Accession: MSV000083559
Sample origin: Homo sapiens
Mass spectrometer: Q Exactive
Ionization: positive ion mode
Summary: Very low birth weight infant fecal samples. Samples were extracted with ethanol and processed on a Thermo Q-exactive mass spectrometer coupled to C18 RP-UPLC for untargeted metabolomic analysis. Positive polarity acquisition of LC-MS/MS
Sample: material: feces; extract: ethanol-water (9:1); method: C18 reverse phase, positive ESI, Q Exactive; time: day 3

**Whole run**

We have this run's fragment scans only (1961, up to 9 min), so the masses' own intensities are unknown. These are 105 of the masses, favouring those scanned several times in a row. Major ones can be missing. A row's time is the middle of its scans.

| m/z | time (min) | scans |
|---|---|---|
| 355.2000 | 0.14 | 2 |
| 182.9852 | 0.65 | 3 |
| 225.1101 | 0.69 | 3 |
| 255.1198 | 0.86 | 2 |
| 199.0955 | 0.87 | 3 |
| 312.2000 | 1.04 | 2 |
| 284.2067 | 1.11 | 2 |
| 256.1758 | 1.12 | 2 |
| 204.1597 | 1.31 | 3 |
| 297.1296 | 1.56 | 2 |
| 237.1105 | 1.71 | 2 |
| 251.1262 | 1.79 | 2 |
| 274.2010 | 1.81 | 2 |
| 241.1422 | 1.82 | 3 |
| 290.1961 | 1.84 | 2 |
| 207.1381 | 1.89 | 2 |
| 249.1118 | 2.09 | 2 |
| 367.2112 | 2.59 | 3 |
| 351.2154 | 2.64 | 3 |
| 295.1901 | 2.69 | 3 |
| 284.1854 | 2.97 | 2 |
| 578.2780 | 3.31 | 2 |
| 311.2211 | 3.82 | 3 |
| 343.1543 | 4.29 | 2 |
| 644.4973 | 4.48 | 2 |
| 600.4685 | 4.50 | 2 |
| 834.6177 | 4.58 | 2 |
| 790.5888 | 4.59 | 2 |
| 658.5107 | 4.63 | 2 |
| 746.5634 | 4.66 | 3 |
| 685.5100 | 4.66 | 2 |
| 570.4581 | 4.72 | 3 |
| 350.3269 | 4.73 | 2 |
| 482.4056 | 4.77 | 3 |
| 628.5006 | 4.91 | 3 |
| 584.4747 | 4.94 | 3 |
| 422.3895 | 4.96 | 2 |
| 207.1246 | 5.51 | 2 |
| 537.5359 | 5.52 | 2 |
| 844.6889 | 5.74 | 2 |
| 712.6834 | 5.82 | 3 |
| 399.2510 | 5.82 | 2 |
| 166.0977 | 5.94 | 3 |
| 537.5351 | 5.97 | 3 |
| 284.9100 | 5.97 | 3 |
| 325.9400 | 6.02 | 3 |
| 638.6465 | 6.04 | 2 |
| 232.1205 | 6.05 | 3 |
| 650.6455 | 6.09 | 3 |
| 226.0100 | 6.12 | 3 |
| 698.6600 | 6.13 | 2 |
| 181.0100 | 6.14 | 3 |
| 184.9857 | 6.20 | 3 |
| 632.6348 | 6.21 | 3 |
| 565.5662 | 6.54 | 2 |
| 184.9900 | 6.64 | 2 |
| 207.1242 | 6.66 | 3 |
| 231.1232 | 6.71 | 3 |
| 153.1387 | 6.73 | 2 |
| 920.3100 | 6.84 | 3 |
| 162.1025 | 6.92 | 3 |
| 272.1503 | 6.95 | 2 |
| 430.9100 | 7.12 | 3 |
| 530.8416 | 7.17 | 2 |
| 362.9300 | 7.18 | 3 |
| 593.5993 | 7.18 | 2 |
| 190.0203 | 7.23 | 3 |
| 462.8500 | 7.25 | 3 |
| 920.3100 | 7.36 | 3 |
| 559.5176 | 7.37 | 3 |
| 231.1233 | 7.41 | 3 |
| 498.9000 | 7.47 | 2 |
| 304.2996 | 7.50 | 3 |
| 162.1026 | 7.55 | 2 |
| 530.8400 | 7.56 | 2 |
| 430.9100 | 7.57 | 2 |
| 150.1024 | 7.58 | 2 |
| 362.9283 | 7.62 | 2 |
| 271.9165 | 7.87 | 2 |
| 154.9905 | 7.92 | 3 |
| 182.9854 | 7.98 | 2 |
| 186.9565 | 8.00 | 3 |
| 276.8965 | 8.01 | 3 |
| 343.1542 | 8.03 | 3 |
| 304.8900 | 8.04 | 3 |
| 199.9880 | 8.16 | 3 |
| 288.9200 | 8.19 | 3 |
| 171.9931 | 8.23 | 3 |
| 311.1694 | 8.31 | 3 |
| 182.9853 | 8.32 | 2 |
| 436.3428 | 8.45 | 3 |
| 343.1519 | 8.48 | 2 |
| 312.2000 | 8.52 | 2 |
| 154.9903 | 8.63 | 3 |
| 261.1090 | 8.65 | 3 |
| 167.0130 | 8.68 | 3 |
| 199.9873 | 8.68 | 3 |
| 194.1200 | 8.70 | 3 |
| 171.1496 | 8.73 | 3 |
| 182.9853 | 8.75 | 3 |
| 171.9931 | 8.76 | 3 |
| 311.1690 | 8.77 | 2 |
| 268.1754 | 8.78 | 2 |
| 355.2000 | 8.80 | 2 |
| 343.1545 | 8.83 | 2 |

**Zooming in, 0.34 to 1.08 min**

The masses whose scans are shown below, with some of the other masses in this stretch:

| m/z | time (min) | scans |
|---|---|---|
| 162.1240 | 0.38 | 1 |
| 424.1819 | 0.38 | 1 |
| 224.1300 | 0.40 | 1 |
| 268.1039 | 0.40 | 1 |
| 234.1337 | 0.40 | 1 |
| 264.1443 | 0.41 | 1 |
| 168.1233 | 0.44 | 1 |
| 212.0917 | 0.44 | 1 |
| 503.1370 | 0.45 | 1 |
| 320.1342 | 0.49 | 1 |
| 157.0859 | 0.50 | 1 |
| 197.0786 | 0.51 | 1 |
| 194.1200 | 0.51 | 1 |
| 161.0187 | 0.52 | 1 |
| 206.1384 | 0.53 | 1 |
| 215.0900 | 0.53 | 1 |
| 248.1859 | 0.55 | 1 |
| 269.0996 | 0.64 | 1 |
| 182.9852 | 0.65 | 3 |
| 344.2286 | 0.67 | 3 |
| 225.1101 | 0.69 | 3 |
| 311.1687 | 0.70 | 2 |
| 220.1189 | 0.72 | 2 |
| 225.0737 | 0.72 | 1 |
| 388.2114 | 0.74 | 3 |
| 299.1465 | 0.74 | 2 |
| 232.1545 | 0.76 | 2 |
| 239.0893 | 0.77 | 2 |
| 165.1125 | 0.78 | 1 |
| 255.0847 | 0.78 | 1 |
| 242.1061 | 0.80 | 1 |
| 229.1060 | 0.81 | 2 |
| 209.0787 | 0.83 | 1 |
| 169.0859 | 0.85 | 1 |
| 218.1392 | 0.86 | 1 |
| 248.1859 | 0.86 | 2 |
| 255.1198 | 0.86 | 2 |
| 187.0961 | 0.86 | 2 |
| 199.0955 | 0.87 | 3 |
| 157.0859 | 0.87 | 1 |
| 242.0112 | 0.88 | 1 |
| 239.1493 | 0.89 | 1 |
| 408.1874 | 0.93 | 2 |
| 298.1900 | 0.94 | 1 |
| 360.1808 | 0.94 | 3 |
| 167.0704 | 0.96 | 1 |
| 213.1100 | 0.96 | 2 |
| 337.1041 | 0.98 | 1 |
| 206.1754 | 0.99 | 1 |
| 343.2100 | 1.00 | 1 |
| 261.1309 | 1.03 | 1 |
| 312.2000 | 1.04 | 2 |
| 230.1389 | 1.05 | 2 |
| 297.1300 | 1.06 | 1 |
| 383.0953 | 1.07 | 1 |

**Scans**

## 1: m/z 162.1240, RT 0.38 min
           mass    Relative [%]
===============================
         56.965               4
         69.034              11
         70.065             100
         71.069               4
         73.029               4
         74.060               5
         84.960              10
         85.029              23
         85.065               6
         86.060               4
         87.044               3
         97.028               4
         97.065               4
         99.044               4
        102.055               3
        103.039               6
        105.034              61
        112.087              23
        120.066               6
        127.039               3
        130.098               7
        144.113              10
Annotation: C6H16N3O2+; most likely C6H15N3O2 as [M+H]+. No structure assigned.
Assigned peaks: 69.034 C4H5O+; 70.065 C4H8N+ (loss of C2H8N2O2); 73.029 C3H5O2+ (loss of C3H11N3); 74.060 C3H8NO+ (loss of C3H8N2O); 85.029 C4H5O2+; 85.065 C5H9O+ (loss of CH7N3O); 112.087 C5H10N3+; 130.098 C5H12N3O+ (loss of CH4O); 144.113 C6H14N3O+ (loss of H2O)

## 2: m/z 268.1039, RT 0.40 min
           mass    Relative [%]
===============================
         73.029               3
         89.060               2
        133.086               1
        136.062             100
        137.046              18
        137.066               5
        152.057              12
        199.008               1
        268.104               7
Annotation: Best structure, with high confidence: Adenosine, Nc1ncnc2c1ncn2C1OC(CO)C(O)C1O (C10H13N5O4, [M+H]+). Likely class: Purine nucleosides.
Assigned peaks: 136.062 C5H6N5+ protonated adenine; 137.046 C5H5N4O+; 152.057 C5H6N5O+; 268.104 C10H14N5O4+ (precursor)
Chance of each structure for C10H13N5O4 [M+H]+: Adenosine, Nc1ncnc2c1ncn2C1OC(CO)C(O)C1O, p=0.92; not listed, p=0.08

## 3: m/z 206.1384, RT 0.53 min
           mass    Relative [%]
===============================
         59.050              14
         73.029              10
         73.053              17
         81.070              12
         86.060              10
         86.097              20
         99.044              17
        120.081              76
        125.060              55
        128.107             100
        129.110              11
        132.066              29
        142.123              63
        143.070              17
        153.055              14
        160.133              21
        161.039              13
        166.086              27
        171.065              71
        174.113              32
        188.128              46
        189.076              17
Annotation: C9H20NO4+; most likely C9H19NO4 as [M+H]+. No structure assigned. Likely class: Carboxylic acids and derivatives.
Assigned peaks: 59.050 C3H7O+; 73.029 C3H5O2+; 81.070 C6H9+; 86.060 C4H8NO+; 86.097 C5H12N+; 99.044 C5H7O2+; 120.081 C8H10N+; 125.060 C7H9O2+; 128.107 C7H14NO+ (loss of C2H6O3); 132.066 C5H10NO3+ (loss of C4H10O); 142.123 C8H16NO+ (loss of CH2O2 + H2O); 143.070 C7H11O3+; 160.133 C8H18NO2+ (loss of CH2O2); 174.113 C8H16NO3+ (loss of CH4O); 188.128 C9H18NO3+ (loss of H2O)
Chance of each structure for C9H19NO4 [M+H]+: CC(C)CC(NC(C)C(O)O)C(=O)O, p=0.32; CCC(C)C(NC(C)C(O)O)C(=O)O, p=0.07; not listed, p=0.61

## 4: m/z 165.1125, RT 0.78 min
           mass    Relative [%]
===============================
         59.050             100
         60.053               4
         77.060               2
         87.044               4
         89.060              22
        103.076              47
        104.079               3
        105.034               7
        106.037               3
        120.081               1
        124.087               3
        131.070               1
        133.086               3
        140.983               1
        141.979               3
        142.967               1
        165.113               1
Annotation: [M+H]+ of C7H16O4, probably Triethylene glycol monomethyl ether, COCCOCCOCCO. Likely class: Organooxygen compounds.
Assigned peaks: 59.050 C3H7O+; 87.044 C4H7O2+; 89.060 C4H9O2+ (loss of C3H8O2); 103.076 C5H11O2+ from *CCOCCOC; 165.113 C7H17O4+ (precursor)
Chance of each structure for C7H16O4 [M+H]+: Triethylene glycol monomethyl ether, COCCOCCOCCO, p=0.74; not listed, p=0.26

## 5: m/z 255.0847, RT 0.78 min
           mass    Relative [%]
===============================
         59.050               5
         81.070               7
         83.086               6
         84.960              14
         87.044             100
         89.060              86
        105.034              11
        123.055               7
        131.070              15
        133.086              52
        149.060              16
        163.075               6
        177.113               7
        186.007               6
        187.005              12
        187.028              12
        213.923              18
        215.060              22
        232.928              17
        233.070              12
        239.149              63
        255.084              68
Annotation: Tentative composition C10H16NaO6+. This scan alone may not settle the call.
Assigned peaks: 59.050 C3H7O+; 81.070 C6H9+; 83.086 C6H11+; 87.044 C4H7O2+; 89.060 C4H9O2+; 105.034 C7H5O+; 131.070 C6H11O3+; 133.086 C6H13O3+; 149.060 C9H9O2+; 163.075 C10H11O2+; 255.084 C10H16NaO6+ (precursor)

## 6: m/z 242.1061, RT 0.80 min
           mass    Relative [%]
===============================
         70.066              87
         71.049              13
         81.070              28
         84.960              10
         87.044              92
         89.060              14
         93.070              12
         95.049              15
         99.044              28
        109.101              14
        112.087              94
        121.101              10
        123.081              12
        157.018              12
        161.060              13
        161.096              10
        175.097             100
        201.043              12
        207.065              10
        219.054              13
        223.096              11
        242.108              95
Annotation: By mass alone: 121.101 C9H13+, 109.101 C8H13+, 93.070 C7H9+, 89.060 C4H9O2+, 81.070 C6H9+, 70.066 C4H8N+. Possible markers: 70.066 (proline immonium).

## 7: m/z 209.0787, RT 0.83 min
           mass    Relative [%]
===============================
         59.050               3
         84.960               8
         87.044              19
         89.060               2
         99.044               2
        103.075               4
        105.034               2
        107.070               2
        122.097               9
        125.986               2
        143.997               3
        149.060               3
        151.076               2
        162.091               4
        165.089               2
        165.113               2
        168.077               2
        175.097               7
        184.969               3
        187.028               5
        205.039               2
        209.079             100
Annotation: Ion formula C9H14NaO4+; adduct and structure open. This ion alone may not settle the call.

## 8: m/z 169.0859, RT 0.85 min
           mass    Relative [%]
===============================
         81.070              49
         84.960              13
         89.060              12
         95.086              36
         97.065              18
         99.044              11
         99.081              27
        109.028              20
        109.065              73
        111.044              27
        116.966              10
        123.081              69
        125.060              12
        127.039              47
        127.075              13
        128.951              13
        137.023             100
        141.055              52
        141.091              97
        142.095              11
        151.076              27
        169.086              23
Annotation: C9H13O3+; most likely C9H12O3 as [M+H]+. No structure assigned.
Assigned peaks: 81.070 C6H9+ (loss of C3H4O3); 89.060 C4H9O2+ (loss of C5H4O); 95.086 C7H11+ (loss of C2H2O3); 97.065 C6H9O+ (loss of C3H4O2); 99.044 C5H7O2+ (loss of C4H6O); 99.081 C6H11O+ (loss of C3H2O2); 109.028 C6H5O2+ (loss of C3H8O); 109.065 C7H9O+ (loss of C2H4O2); 111.044 C6H7O2+ (loss of C3H6O); 123.081 C8H11O+ (loss of CH2O2); 125.060 C7H9O2+ (loss of C2H4O); 127.039 C6H7O3+ (loss of C3H6); 127.075 C7H11O2+ (loss of C2H2O); 141.055 C7H9O3+ (loss of C2H4); 141.091 C8H13O2+ (loss of CO); 151.076 C9H11O2+ (loss of H2O); 169.086 C9H13O3+ (precursor)
Chance of each structure for C9H12O3 [M+H]+: Epoxyoxophorone, CC1(C)CC(=O)C2OC2(C)C1=O, p=0.05; 8-oxaspiro[4.5]decane-7,9-dione, O=C1CC2(CCCC2)CC(=O)O1, p=0.05; not listed, p=0.90

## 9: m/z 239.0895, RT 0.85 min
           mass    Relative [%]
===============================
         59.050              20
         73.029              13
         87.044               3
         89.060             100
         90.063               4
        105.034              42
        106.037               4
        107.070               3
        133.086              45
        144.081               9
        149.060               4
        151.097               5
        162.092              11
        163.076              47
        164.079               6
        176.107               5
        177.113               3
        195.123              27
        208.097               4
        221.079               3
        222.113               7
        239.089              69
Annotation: Tentative composition C10H16NaO5+. This spectrum alone may not be enough to confirm it.
Assigned peaks: 59.050 C3H7O+; 73.029 C3H5O2+; 89.060 C4H9O2+; 105.034 C7H5O+; 133.086 C6H13O3+; 151.097 C6H15O4+ (loss of C4HNaO); 163.076 C10H11O2+; 239.089 C10H16NaO5+ (precursor)

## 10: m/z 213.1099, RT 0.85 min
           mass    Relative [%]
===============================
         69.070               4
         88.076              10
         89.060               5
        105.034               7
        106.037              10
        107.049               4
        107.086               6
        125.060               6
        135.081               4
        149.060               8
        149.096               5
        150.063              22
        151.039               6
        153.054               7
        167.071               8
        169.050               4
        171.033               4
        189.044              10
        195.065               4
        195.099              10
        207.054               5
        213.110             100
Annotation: Tentative composition C9H18NaO4+. This spectrum alone may not be enough to confirm it.

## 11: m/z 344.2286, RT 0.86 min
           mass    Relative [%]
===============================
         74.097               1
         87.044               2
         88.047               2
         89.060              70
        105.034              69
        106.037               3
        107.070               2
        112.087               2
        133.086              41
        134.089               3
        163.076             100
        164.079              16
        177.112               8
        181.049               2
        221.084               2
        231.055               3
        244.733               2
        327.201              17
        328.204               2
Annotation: [M+NH4]+ of C14H30O8, probably heptaethylene glycol, OCCOCCOCCOCCOCCOCCOCCO. Likely class: Organooxygen compounds.
Assigned peaks: 89.060 C4H9O2+ from *CCOCCO; 105.034 C7H5O+; 133.086 C6H13O3+ from *CCOCCOCCO; 163.076 C10H11O2+; 177.112 C8H17O4+ from *CCOCCOCCOCCO; 327.201 C14H31O8+ (loss of NH3)
Chance of each structure for C14H30O8 [M+NH4]+: heptaethylene glycol, OCCOCCOCCOCCOCCOCCOCCO, p=0.89; not listed, p=0.11

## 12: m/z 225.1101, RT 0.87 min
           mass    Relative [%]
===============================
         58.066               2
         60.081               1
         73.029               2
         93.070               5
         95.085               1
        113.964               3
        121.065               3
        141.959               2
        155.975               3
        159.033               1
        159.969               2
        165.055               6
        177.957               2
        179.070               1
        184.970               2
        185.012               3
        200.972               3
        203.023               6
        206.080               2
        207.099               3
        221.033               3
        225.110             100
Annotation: Precursor loses H2O to 207.099. By mass alone: 95.085 C7H11+, 73.029 C3H5O2+, 60.081 C3H10N+, 58.066 C3H8N+.

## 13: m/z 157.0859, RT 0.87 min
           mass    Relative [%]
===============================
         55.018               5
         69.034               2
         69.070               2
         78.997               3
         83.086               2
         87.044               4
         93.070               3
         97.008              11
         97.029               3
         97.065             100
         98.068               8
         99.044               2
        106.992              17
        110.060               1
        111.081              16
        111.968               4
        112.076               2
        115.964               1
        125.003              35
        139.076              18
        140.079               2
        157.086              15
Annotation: C8H13O3+; most likely C8H12O3 as [M+H]+. No structure assigned.
Assigned peaks: 55.018 C3H3O+; 87.044 C4H7O2+ (loss of C4H6O); 97.065 C6H9O+ (loss of C2H4O2); 111.081 C7H11O+ (loss of CH2O2); 139.076 C8H11O2+ (loss of H2O); 157.086 C8H13O3+ (precursor)
Chance of each structure for C8H12O3 [M+H]+: 6-(2-oxopropyl)oxan-2-one, CC(=O)CC1CCCC(=O)O1, p=0.14; 5-butanoyloxolan-2-one, CCCC(=O)C1CCC(=O)O1, p=0.08; 3-(3-oxobutyl)oxolan-2-one, CC(=O)CCC1CCOC1=O, p=0.04; not listed, p=0.74

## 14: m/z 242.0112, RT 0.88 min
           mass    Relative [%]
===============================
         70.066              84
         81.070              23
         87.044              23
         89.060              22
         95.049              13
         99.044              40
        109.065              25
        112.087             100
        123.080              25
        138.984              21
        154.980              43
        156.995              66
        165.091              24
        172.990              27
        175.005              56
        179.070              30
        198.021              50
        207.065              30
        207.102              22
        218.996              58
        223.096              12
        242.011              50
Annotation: Probably not a sample metabolite as such: iron adduct ion, FeC8H12NO4+. This scan alone may not settle the call.

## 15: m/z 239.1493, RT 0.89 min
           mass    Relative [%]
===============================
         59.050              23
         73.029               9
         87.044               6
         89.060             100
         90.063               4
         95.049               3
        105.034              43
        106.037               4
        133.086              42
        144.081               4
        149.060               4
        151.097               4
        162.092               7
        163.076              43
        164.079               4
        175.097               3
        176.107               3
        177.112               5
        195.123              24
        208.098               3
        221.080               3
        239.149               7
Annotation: Likely pentaethylene glycol, OCCOCCOCCOCCOCCO or a close isomer (C10H22O6, [M+H]+).
Assigned peaks: 59.050 C3H7O+; 73.029 C3H5O2+; 87.044 C4H7O2+; 89.060 C4H9O2+; 105.034 C7H5O+; 133.086 C6H13O3+; 151.097 C6H15O4+ (loss of C4H8O2); 177.112 C8H17O4+ (loss of C2H6O2); 195.123 C8H19O5+ (loss of C2H4O); 239.149 C10H23O6+ (precursor)
Chance of each structure for C10H22O6 [M+H]+: pentaethylene glycol, OCCOCCOCCOCCOCCO, p=0.45; not listed, p=0.55

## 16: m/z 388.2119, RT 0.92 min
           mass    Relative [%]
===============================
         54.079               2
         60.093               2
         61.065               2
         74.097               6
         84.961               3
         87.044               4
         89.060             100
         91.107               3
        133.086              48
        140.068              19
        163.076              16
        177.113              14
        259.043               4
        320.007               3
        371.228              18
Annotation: Tentative composition C22H30NO5+.
Assigned peaks: 74.097 C4H12N+; 163.076 C10H11O2+

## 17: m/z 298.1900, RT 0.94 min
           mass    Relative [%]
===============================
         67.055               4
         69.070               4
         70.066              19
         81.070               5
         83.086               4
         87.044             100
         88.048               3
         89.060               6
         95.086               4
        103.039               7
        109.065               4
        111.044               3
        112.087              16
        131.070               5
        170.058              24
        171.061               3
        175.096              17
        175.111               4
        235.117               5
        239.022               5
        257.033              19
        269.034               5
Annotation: By mass alone: 89.060 C4H9O2+, 87.044 C4H7O2+, 81.070 C6H9+, 70.066 C4H8N+. Possible markers: 70.066 (proline immonium).

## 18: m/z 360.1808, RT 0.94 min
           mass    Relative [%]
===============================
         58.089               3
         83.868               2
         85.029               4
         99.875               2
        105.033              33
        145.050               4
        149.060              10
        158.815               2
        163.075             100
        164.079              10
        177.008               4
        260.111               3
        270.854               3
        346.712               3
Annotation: [M+NH4]+ of C20H22O5; best candidate, uncertain: Di(propylene glycol) dibenzoate, CC(COCC(C)OC(=O)c1ccccc1)OC(=O)c1ccccc1. Likely class: Benzene and substituted derivatives.
Assigned peaks: 105.033 C7H5O+; 149.060 C9H9O2+; 163.075 C10H11O2+
Chance of each structure for C20H22O5 [M+NH4]+: Di(propylene glycol) dibenzoate, CC(COCC(C)OC(=O)c1ccccc1)OC(=O)c1ccccc1, p=0.61; 2-(2-benzoyloxypropoxy)propyl benzoate, CC(COC(=O)c1ccccc1)OCC(C)OC(=O)c1ccccc1, p=0.14; 2-(1-benzoyloxypropan-2-yloxy)propyl benzoate, CC(COC(=O)c1ccccc1)OC(C)COC(=O)c1ccccc1, p=0.06; 3-(3-benzoyloxypropoxy)propyl benzoate, O=C(OCCCOCCCOC(=O)c1ccccc1)c1ccccc1, p=0.04; not listed, p=0.15

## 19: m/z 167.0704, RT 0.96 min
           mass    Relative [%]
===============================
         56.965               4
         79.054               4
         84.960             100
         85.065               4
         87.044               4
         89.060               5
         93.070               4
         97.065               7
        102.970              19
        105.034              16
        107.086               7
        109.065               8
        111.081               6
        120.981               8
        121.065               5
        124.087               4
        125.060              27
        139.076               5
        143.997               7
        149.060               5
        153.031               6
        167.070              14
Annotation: Ion formula C9H11O3+; adduct and structure open. Much of the strong signal is not assigned to this ion.

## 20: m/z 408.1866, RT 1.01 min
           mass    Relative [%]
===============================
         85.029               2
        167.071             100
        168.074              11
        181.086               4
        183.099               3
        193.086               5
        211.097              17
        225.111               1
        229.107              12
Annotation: [M+NH4]+ of C17H26O10; a weak lead is COc1cc(CC(O)CO)cc(OC)c1OC1OC(CO)C(O)C(O)C1O or something close to it.
Assigned peaks: 167.071 C9H11O3+; 193.086 C11H13O3+; 211.097 C11H15O4+; 229.107 C11H17O5+

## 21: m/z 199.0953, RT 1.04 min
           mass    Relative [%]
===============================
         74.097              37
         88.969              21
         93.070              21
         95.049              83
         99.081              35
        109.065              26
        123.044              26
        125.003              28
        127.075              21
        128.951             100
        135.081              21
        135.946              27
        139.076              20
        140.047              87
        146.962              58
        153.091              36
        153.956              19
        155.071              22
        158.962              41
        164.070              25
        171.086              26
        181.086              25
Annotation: C10H15O4+; most likely C10H14O4 as [M+H]+. No structure assigned.

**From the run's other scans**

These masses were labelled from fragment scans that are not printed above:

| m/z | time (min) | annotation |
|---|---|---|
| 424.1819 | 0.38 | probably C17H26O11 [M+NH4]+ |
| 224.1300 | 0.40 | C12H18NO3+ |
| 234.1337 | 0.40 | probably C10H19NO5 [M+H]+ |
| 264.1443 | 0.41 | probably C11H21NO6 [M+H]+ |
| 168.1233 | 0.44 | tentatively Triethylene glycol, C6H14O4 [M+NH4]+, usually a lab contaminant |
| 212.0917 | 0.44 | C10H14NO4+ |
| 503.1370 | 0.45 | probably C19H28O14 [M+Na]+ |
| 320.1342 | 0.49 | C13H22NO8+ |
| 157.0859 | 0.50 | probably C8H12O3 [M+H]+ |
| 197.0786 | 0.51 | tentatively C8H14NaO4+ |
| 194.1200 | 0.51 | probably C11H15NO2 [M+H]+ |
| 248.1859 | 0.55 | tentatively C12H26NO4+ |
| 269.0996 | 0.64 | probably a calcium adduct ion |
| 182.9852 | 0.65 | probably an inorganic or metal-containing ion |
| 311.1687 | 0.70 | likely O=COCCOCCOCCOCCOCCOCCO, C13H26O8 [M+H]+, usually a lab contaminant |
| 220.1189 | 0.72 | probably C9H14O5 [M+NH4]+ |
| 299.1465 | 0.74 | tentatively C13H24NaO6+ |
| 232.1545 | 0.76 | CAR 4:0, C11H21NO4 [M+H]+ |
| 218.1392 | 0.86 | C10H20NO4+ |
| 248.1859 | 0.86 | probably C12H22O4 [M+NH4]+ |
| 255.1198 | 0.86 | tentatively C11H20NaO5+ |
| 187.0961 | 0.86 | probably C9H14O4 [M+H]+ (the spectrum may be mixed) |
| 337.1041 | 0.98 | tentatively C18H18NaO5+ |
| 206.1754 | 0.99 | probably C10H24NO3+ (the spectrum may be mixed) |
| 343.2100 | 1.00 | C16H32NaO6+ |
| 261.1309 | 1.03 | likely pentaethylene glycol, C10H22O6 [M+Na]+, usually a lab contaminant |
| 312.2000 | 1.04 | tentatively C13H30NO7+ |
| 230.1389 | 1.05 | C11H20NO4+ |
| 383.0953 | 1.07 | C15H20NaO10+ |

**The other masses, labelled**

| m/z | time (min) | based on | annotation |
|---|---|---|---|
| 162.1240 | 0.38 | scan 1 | probably C6H15N3O2 [M+H]+ |
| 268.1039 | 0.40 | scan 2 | Adenosine, C10H13N5O4 [M+H]+ |
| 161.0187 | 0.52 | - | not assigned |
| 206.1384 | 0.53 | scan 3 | probably C9H19NO4 [M+H]+ |
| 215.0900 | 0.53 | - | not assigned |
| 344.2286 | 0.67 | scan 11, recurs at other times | likely heptaethylene glycol, C14H30O8 [M+NH4]+, usually a lab contaminant (perhaps background, or a peak's tail) |
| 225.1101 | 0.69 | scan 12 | not assigned |
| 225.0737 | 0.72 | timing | probably [M+Na]+ of the molecule that gives 220.1189 (C9H14O5) |
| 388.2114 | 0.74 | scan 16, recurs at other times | tentatively C22H30NO5+ (perhaps background, or a peak's tail) |
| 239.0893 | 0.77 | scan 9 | tentatively C10H16NaO5+ |
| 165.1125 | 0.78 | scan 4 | likely Triethylene glycol monomethyl ether, C7H16O4 [M+H]+, usually a lab contaminant |
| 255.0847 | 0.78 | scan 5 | tentatively C10H16NaO6+ |
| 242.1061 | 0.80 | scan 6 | not assigned |
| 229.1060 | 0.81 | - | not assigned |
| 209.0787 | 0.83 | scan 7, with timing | probably [M+Na]+ of the molecule that gives 187.0961 (C9H14O4) |
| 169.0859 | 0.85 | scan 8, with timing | probably [M+H-H2O]+ of the molecule that gives 187.0961 (C9H14O4) |
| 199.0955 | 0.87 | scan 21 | probably C10H14O4 [M+H]+ |
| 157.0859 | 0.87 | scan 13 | probably C8H12O3 [M+H]+ |
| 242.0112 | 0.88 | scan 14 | probably an iron adduct ion |
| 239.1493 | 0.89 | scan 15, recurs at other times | likely pentaethylene glycol or an isomer, C10H22O6 [M+H]+, usually a lab contaminant (perhaps background, or a peak's tail) |
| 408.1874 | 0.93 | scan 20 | tentatively COc1cc(CC(O)CO)cc(OC)c1OC1OC(CO)C(O)C(O)C1O or an isomer, C17H26O10 [M+NH4]+ |
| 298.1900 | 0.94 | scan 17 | not assigned |
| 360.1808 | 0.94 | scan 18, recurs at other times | tentatively Di(propylene glycol) dibenzoate, C20H22O5 [M+NH4]+, usually a lab contaminant (perhaps background, or a peak's tail) |
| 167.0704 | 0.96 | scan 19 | probably C9H11O3+ (the spectrum may be mixed) |
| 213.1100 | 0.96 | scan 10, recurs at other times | tentatively C9H18NaO4+ (perhaps background, or a peak's tail) |
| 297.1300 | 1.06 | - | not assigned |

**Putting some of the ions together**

- At 0.72 min, 2 masses probably come from one molecule, C9H14O5: 220.1189 [M+NH4]+ and 225.0737 [M+Na]+.
- At 0.86 min, 3 masses probably come from one molecule, C9H14O4: 187.0961 [M+H]+, 209.0787 [M+Na]+ and 169.0859 [M+H-H2O]+.